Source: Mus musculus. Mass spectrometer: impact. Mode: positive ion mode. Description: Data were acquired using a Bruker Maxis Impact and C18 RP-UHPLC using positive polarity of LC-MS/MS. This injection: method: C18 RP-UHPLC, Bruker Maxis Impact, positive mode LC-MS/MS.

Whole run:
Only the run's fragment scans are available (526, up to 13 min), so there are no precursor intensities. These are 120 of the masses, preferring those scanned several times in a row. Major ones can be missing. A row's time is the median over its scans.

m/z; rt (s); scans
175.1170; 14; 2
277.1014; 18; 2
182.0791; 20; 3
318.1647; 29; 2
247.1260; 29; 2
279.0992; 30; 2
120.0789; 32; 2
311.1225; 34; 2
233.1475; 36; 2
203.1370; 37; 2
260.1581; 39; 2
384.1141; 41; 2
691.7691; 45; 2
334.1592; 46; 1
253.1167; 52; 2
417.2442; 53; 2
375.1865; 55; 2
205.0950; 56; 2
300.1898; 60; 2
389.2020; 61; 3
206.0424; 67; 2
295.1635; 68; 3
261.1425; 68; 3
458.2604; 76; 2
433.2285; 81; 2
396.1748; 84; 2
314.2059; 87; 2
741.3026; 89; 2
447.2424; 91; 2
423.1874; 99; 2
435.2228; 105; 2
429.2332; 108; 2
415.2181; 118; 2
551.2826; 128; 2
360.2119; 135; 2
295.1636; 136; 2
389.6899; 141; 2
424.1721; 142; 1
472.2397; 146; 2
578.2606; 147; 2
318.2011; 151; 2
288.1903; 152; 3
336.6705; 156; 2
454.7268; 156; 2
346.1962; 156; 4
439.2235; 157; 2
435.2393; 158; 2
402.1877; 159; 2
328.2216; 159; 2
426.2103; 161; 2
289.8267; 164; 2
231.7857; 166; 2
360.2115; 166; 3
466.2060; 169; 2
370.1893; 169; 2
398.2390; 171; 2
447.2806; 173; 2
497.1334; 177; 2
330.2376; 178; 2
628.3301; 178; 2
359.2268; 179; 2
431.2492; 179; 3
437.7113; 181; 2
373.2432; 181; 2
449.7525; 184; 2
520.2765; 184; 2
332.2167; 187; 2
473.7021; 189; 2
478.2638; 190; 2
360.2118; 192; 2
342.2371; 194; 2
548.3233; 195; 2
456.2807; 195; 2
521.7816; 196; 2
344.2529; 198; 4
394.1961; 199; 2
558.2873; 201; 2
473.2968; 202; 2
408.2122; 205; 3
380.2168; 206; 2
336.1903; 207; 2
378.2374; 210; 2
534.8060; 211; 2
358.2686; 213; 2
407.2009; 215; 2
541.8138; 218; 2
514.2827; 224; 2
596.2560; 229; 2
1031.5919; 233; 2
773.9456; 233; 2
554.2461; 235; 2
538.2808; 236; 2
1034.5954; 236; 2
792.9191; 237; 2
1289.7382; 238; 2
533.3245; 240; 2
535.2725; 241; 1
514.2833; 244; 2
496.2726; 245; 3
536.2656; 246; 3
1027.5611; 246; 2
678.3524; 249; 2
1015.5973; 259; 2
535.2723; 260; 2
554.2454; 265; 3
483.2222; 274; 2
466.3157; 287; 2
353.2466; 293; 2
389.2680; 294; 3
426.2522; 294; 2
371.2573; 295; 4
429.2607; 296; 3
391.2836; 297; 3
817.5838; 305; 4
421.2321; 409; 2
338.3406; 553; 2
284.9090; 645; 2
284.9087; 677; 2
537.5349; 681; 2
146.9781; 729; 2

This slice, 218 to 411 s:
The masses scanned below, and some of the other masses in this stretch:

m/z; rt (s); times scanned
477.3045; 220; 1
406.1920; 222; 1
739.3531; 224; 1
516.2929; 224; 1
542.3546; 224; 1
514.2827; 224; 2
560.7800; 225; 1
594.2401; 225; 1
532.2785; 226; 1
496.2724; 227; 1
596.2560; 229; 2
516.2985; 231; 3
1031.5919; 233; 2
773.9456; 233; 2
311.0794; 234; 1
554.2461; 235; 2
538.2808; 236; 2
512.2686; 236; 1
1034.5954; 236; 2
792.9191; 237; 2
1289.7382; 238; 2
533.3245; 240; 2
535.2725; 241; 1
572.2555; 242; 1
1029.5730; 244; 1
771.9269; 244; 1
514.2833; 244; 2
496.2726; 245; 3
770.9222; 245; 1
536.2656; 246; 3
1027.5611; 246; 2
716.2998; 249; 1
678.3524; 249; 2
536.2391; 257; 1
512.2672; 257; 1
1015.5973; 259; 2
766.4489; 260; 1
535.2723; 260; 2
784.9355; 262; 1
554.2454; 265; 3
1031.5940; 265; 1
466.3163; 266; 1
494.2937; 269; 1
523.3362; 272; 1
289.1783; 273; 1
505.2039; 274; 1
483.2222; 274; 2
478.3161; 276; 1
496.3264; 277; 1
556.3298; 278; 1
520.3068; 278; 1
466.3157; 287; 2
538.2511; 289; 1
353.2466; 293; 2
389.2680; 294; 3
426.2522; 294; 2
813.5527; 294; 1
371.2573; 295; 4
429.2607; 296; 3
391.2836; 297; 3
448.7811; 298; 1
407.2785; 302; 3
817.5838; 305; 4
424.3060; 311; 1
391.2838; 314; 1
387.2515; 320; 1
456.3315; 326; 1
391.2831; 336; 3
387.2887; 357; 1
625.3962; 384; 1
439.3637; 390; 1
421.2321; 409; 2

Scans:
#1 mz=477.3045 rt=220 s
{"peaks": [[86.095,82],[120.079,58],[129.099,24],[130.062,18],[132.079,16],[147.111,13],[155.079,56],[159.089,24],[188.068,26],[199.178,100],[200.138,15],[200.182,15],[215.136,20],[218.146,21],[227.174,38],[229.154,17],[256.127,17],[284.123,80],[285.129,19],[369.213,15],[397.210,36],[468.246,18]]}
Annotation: Ion C23H42N4NaO5+, likely [M+Na]+ of C23H42N4O5; structure open. Class: Polypeptides. This ion alone may not settle the call.

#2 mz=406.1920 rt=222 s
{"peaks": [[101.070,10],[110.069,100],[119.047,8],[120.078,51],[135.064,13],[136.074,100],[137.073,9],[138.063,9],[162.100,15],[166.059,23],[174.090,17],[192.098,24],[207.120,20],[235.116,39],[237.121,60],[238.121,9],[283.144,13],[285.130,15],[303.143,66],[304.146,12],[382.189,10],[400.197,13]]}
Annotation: Fragments with one fitting formula: 101.070 C4H9N2O+. No confident formula. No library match.

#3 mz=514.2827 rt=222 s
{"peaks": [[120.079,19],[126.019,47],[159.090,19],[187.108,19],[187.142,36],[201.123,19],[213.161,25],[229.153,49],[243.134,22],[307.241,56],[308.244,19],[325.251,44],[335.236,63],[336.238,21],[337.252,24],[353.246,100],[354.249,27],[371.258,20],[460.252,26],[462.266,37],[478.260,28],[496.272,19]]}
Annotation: Mass differences fit 2 H2O to 478.260. Tentatively CC(CCC(=O)NCCS(=O)(=O)O)C1CCC2C3C(O)CC4CC(O)CCC4(C)C3CC(=O)C12C or a related isomer (C26H43NO7S, [M+H]+).
Chance of each structure for C26H43NO7S [M+H]+: CC(CCC(=O)NCCS(=O)(=O)O)C1CCC2C3C(O)CC4CC(O)CCC4(C)C3CC(=O)C12C (47%); none of these (53%)

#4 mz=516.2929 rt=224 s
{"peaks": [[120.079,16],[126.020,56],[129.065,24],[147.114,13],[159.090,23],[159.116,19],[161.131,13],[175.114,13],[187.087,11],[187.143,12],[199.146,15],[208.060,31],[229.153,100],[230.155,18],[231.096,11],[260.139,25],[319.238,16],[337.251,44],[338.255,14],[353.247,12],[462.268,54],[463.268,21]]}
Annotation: Fragments with one fitting formula: 161.131 C12H17+, 159.116 C12H15+, 159.090 C10H11N2+. Commonly read as 159.090 (tryptophan immonium), though other structures fit. No confident formula. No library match.

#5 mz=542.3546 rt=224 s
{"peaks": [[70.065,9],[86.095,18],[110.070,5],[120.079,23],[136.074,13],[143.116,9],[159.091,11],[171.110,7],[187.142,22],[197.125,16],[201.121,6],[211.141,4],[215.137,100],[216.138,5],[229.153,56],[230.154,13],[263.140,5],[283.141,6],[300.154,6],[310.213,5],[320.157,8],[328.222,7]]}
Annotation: Peaks explained: 229.153 C11H21N2O3+, 215.137 C10H19N2O3+, 187.142 C9H19N2O2+. Ion C26H48N5O7+, likely [M+H]+ of C26H47N5O7; structure open.

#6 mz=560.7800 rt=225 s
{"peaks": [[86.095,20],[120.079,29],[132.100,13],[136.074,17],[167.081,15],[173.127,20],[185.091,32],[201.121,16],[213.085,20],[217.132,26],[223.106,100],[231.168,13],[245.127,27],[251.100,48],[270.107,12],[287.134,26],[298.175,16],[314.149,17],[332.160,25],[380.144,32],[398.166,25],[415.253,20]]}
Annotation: Fragments with one fitting formula: 86.095 C5H12N+. Commonly read as 86.095 (leucine or isoleucine immonium), though other structures fit. No confident formula. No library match.

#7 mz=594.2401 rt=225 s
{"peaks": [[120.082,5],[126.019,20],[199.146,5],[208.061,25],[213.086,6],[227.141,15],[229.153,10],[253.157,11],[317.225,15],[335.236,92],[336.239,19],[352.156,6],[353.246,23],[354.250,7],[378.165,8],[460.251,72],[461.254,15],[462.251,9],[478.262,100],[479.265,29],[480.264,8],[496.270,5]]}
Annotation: Ion C26H44NO10S2+, likely [M+H]+ of C26H43NO10S2; structure open.

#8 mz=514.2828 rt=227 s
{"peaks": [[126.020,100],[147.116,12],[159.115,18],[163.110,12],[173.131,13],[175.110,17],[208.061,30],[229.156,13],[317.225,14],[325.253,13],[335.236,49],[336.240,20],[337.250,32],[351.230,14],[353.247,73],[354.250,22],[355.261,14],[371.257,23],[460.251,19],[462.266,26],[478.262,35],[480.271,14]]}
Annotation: Level 3: related to the [M+H-H2O]+ ion of taurohyocholic acid, CC(CCC(=O)NCCS(=O)(=O)O)C1CCC2C3C(O)C(O)C4CC(O)CCC4(C)C3CCC12C, with +O (+15.9949 Da). Ion formula C26H44NO7S+. The formula is firmer than the structure.

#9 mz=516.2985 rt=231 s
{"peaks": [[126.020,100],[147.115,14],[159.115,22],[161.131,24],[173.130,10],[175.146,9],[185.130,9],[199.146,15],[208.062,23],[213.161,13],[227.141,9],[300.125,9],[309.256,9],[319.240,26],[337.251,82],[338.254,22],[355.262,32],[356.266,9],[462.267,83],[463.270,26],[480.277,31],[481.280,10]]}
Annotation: Peaks explained: 208.062 C7H14NO4S+, 199.146 C15H19+, 161.131 C12H17+, 159.115 C12H15+, 147.115 C11H15+, 126.020 C2H8NO3S+. Ion C26H46NO7S+, likely [M+H]+ of C26H45NO7S; structure open.

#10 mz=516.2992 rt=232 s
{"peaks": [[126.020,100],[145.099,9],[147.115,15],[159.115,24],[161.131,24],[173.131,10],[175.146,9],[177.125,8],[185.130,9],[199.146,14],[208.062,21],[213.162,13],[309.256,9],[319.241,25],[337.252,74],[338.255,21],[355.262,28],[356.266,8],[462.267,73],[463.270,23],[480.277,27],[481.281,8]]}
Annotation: Ion C26H46NO7S+, likely [M+H]+ of C26H45NO7S; structure open.

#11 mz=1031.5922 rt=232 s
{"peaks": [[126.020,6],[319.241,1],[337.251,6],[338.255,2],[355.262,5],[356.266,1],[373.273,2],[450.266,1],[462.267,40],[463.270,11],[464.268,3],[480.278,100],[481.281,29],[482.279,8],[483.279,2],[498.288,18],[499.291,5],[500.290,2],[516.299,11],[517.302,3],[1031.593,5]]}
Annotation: Composition C52H91N2O14S2+; not identified further.

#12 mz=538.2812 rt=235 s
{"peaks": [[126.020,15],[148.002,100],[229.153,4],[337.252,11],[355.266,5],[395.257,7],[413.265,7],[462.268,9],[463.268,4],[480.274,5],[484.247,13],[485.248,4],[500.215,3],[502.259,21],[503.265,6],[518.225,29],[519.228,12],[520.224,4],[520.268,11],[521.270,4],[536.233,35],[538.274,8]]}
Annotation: Fragment formulas: 520.268 C26H43NNaO6S+, 126.020 C2H8NO3S+. Ion C26H45NNaO7S+, likely [M+Na]+ of C26H45NO7S; structure open.

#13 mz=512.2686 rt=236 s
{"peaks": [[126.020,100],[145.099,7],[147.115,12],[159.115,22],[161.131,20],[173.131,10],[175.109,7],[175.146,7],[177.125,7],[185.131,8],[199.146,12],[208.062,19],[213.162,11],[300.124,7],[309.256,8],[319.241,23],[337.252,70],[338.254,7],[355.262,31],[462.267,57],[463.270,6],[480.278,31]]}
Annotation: Fragments with one fitting formula: 173.131 C13H17+, 161.131 C12H17+, 159.115 C12H15+. No confident formula. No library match.

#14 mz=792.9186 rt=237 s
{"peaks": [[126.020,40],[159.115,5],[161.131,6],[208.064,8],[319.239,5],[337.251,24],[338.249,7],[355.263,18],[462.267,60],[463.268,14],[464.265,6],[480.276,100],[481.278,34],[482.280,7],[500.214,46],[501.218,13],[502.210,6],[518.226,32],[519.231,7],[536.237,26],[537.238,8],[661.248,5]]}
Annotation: Fragments with one fitting formula: 161.131 C12H17+, 159.115 C12H15+. No confident formula. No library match.

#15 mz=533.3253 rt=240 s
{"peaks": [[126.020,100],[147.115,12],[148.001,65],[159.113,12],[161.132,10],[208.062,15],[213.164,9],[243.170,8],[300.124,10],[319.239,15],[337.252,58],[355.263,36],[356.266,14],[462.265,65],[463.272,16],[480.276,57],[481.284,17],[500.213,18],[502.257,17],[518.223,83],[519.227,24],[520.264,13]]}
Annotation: Elutes with scan 12, and together they fit one molecule, C26H45NO7S, as [M+Na]+ there and [M+NH4]+ here. [M+NH4]+ of C26H45NO7S; probably taurohyocholic acid, CC(CCC(=O)NCCS(=O)(=O)O)C1CCC2C3C(O)C(O)C4CC(O)CCC4(C)C3CCC12C or a near isomer. Class: Steroids and steroid derivatives.
Chance of each structure for C26H45NO7S [M+NH4]+: taurohyocholic acid, CC(CCC(=O)NCCS(=O)(=O)O)C1CCC2C3C(O)C(O)C4CC(O)CCC4(C)C3CCC12C (18%); CC(CCC(=O)NCCS(=O)(=O)O)C1CCC2C3(O)CCC4CC(O)CCC4(C)C3CC(O)C12C (6%); none of these (76%)

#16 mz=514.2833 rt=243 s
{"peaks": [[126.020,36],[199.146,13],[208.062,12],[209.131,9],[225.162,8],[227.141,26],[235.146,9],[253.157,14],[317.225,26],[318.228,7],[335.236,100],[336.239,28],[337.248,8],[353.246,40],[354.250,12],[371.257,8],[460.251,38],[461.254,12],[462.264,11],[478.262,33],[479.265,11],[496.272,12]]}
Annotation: Composition C26H44NO7S+; not identified further. Class: Steroids and steroid derivatives.

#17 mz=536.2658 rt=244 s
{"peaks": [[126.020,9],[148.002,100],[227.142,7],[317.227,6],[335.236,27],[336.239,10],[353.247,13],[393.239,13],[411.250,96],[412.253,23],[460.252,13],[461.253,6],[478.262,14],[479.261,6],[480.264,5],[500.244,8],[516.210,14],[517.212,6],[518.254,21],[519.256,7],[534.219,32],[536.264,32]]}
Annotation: Ion C26H43NNaO7S+, likely [M+Na]+ of C26H43NO7S; structure open.
Chance of each structure for C26H43NO7S [M+Na]+: 7-oxo-taurodeoxycholate, CC(CCC(=O)NCCS(=O)(=O)O)C1CCC2C3C(=O)CC4CC(O)CCC4(C)C3CC(O)C12C (43%); none of these (57%)

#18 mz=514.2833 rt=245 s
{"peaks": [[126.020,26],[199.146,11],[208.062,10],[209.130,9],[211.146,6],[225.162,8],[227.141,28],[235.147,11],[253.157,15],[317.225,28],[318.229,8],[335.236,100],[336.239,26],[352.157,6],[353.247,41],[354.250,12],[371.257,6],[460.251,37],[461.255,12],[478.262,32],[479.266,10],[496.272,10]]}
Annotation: Elutes with scan 17, and together they fit one molecule, C26H43NO7S, as [M+Na]+ there and [M+H]+ here. That would make the ion C26H44NO7S+.

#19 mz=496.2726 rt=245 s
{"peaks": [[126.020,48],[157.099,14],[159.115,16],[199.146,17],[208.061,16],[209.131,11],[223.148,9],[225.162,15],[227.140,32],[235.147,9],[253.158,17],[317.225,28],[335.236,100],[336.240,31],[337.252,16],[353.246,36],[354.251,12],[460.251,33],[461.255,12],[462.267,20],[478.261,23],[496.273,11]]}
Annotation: Elutes with scan 17, and together they fit one molecule, C26H43NO7S, as [M+Na]+ there and [M+H-H2O]+ here. So this ion is probably C26H42NO6S+.

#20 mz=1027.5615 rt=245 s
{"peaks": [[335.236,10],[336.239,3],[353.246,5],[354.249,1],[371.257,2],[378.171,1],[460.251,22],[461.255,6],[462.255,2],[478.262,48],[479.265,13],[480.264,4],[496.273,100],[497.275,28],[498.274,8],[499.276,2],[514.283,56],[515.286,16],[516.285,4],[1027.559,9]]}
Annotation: Elutes with scan 17, and the two masses fit one molecule, C26H43NO7S, as [M+Na]+ there and [2M+H]+ here. That would make the ion C52H87N2O14S2+.

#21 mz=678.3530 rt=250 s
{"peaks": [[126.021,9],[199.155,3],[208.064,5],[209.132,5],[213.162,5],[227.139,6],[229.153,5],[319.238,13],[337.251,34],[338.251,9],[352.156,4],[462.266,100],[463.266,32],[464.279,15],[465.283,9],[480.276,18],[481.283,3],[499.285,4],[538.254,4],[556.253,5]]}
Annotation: Fragment formulas: 462.266 C22H40NO9+, 319.238 C24H31+. Ion C32H56NO12S+, likely [M+H]+ of C32H55NO12S; structure open. Class: Steroids and steroid derivatives.
Chance of each structure for C32H55NO12S [M+H]+: CC(CCC(=O)NCCS(=O)(=O)O)C1CCC2C3C(O)CC4CC(OC5OC(CO)C(O)C(O)C5O)CCC4(C)C3CC(O)C12C (43%); none of these (57%)

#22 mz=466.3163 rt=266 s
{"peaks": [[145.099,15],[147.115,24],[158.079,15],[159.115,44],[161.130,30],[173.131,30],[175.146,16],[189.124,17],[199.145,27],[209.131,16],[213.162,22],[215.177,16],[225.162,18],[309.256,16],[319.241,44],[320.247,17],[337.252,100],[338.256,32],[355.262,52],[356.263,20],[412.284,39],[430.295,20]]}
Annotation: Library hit: glycohyocholic acid; C26H43NO6; [M+H]+; CC(CCC(=O)NCC(=O)O)C1CCC2C3C(O)C(O)C4CC(O)CCC4(C)C3CCC12C.

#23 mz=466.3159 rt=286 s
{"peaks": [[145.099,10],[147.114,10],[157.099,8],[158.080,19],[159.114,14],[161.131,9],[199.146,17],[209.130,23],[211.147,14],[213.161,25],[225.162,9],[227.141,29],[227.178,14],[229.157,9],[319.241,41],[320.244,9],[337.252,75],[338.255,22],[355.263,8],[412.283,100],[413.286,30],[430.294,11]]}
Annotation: Peaks explained: 412.283 C26H38NO3+, 337.252 C24H33O+. Tentative: glycocholic acid (C26H43NO6, [M+H]+), C1CC(C(C)CCC(=O)NCC(=O)O)C2(C)C(O)CC3C(C(O)CC4CC(O)CCC43C)C12, or a close isomer. The spectrum does not separate it from glycohyocholic acid (CC(CCC(=O)NCC(=O)O)C1CCC2C3C(O)C(O)C4CC(O)CCC4(C)C3CCC12C).

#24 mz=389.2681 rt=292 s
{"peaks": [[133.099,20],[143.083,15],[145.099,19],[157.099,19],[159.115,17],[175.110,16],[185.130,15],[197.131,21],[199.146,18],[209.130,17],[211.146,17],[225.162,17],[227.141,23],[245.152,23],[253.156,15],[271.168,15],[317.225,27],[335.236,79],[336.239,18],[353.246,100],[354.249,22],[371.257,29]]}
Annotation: Composition C24H37O4+; not identified further.

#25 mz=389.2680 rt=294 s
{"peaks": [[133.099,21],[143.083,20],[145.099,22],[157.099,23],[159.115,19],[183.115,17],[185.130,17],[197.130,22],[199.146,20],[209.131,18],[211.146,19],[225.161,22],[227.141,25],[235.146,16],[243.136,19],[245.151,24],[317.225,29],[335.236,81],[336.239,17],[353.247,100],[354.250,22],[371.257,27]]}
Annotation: Composition C24H37O4+; not identified further.

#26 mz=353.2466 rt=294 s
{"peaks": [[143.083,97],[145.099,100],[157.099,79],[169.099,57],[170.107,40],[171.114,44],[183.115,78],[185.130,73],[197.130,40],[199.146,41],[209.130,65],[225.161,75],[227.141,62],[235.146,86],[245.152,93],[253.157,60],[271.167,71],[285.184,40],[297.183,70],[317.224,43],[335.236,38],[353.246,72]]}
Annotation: Peaks explained: 145.099 C11H13+, 143.083 C11H11+. Composition C24H33O2+; not identified further. May be an in-source fragment.

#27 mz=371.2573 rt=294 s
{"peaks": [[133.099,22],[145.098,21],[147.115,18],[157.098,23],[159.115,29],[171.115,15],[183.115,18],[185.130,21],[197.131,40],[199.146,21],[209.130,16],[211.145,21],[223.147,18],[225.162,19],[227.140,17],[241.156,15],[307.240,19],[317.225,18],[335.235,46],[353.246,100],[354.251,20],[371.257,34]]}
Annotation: Fragments: 353.246 C24H33O2+, 335.235 C24H31O+, 197.131 C15H17+, 159.115 C12H15+. Composition C24H35O3+; not identified further. May be an in-source fragment.

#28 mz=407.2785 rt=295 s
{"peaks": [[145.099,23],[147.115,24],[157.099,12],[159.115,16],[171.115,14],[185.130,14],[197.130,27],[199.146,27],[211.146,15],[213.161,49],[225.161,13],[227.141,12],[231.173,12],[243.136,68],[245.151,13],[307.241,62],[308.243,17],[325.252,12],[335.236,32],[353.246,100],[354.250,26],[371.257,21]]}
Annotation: Fragment formulas: 353.246 C24H33O2+, 335.236 C24H31O+, 307.241 C23H31+, 213.161 C16H21+. C24H38O5, seen as [M+H]+. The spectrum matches 3-alpha-7-beta-12-keto, CC(CCC(=O)O)C1CCC2C3C(O)CC4CC(O)CCC4(C)C3CC(=O)C12C (MSI level 2).

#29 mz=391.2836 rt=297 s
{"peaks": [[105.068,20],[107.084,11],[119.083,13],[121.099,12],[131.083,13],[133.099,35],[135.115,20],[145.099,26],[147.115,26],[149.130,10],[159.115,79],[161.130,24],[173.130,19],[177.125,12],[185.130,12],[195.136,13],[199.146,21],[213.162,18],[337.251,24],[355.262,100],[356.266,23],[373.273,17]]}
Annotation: Fragment formulas: 355.262 C24H35O2+, 159.115 C12H15+, 145.099 C11H13+, 133.099 C10H13+. Composition C24H39O4+; not identified further.

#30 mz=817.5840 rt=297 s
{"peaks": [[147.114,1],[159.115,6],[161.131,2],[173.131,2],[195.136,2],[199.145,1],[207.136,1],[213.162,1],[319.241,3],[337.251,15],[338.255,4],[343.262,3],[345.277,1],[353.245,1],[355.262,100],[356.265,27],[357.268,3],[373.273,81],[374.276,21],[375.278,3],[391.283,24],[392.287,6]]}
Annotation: Fragments: 391.283 C24H39O4+, 373.273 C24H37O3+, 355.262 C24H35O2+. Composition C48H81O10+; not identified further.

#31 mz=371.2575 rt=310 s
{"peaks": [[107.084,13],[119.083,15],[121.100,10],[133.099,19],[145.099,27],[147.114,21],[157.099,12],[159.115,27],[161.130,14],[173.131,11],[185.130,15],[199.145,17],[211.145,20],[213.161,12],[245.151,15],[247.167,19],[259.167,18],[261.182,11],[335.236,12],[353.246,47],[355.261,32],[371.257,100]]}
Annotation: Composition C24H35O3+; not identified further. Class: Steroids and steroid derivatives. May be an in-source fragment.

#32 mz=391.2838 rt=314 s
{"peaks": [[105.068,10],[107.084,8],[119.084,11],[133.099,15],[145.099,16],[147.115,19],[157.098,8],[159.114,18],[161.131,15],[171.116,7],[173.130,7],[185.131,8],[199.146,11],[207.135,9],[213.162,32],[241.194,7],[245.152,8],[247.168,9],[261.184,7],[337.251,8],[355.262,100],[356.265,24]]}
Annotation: C24H40O5, seen as [M+H-H2O]+. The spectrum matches cholic acid, C1(C(C)CCC(=O)O)CCC2C3C(O)CC4CC(O)CCC4(C)C3CC(O)C12C (MSI level 2).

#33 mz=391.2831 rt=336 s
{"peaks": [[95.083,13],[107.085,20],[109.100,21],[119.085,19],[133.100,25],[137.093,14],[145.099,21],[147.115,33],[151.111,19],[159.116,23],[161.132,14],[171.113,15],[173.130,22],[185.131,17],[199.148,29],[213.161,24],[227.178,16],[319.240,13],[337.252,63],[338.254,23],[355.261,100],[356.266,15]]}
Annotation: Fragments: 355.261 C24H35O2+, 337.252 C24H33O+, 213.161 C16H21+, 199.148 C15H19+, 147.115 C11H15+, 133.100 C10H13+. Composition C24H39O4+; not identified further. Class: Steroids and steroid derivatives.

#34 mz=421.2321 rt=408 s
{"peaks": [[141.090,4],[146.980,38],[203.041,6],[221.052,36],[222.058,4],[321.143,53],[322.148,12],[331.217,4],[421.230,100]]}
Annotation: Assigned product ions: 321.143 C12H27NaO6P+, 221.052 C6H15NaO5P+, 203.041 C6H13NaO4P+, 146.980 C2H5NaO4P+, 141.090 C8H13O2+. Ion C18H39NaO7P+, likely [M+Na]+ of C18H39O7P; structure open.
Chance of each structure for C18H39O7P [M+Na]+: Tri(butoxyethyl)phosphate, CCCCOCCOP(=O)(OCCOCCCC)OCCOCCCC (17%); none of these (83%)

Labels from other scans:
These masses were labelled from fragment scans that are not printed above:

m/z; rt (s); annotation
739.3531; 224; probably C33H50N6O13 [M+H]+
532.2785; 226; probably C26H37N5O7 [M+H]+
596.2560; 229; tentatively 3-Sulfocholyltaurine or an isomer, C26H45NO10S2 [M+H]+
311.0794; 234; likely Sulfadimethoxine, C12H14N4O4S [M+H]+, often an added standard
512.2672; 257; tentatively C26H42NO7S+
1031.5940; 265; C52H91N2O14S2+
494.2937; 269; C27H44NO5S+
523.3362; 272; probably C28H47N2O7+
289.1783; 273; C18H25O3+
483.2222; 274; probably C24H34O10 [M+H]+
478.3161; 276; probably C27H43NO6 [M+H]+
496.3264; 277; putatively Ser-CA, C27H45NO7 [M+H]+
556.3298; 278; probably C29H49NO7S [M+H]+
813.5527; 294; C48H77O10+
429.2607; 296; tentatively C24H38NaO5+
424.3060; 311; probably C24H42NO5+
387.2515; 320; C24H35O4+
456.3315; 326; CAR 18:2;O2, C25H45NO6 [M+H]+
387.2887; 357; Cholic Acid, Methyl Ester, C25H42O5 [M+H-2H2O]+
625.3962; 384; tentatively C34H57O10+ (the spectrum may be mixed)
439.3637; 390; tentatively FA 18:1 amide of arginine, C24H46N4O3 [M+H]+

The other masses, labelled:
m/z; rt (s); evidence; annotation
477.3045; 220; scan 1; probably C23H42N4O5 [M+Na]+
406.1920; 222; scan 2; not assigned
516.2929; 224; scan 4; not assigned
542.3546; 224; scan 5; probably C26H47N5O7 [M+H]+
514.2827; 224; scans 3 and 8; tentatively CC(CCC(=O)NCCS(=O)(=O)O)C1CCC2C3C(O)CC4CC(O)CCC4(C)C3CC(=O)C12C or an isomer, C26H43NO7S [M+H]+
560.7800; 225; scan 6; not assigned
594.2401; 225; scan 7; probably C26H43NO10S2 [M+H]+
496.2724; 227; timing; probably [M+H-H2O]+ of the molecule that gives 514.2827 (C26H43NO7S)
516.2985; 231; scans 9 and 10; probably C26H45NO7S [M+H]+
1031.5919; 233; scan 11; C52H91N2O14S2+
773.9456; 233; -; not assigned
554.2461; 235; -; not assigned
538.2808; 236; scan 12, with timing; probably [M+Na]+ of the molecule that gives 533.3245 (likely taurohyocholic acid or an isomer)
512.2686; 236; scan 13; not assigned
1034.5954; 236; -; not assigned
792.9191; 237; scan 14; not assigned
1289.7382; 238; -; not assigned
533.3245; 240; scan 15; likely taurohyocholic acid or an isomer, C26H45NO7S [M+NH4]+
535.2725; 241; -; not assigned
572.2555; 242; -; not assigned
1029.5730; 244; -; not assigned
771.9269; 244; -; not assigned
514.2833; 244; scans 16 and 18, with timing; probably [M+H]+ of the molecule that gives 536.2656 (C26H43NO7S)
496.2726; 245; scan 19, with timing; probably [M+H-H2O]+ of the molecule that gives 536.2656 (C26H43NO7S)
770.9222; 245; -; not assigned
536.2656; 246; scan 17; probably C26H43NO7S [M+Na]+
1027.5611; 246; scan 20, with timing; probably [2M+H]+ of the molecule that gives 536.2656 (C26H43NO7S)
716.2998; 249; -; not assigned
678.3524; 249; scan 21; probably C32H55NO12S [M+H]+
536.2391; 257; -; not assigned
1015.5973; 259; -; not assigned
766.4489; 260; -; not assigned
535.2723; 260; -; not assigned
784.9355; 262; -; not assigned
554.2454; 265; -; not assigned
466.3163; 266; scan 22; putatively glycohyocholic acid, C26H43NO6 [M+H]+
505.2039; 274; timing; probably [M+Na]+ of the molecule that gives 483.2222 (C24H34O10)
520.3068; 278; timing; probably [M+H-2H2O]+ of the molecule that gives 556.3298 (C29H49NO7S)
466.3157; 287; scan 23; tentatively glycocholic acid or an isomer, C26H43NO6 [M+H]+
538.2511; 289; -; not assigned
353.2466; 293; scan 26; C24H33O2+
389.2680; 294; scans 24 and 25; C24H37O4+
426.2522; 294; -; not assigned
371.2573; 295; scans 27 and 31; C24H35O3+
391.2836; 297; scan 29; C24H39O4+
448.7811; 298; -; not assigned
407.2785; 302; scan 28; putatively 3-alpha-7-beta-12-keto, C24H38O5 [M+H]+
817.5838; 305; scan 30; C48H81O10+
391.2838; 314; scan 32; putatively cholic acid, C24H40O5 [M+H-H2O]+
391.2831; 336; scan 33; C24H39O4+
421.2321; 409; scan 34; probably C18H39O7P [M+Na]+

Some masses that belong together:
- At 224 s, 2 masses probably come from one molecule, tentatively CC(CCC(=O)NCCS(=O)(=O)O)C1CCC2C3C(O)CC4CC(O)CCC4(C)C3CC(=O)C12C or an isomer (C26H43NO7S): 514.2827 [M+H]+ and 496.2724 [M+H-H2O]+.
- At 240 s, 2 masses probably come from one molecule, likely taurohyocholic acid or an isomer (C26H45NO7S): 533.3245 [M+NH4]+ and 538.2808 [M+Na]+.
- At 246 s, 4 masses probably come from one molecule, C26H43NO7S: 536.2656 [M+Na]+, 514.2833 [M+H]+, 496.2726 [M+H-H2O]+ and 1027.5611 [2M+H]+.
- At 274 s, 2 masses probably come from one molecule, C24H34O10: 483.2222 [M+H]+ and 505.2039 [M+Na]+.
- At 278 s, 2 masses probably come from one molecule, C29H49NO7S: 556.3298 [M+H]+ and 520.3068 [M+H-2H2O]+.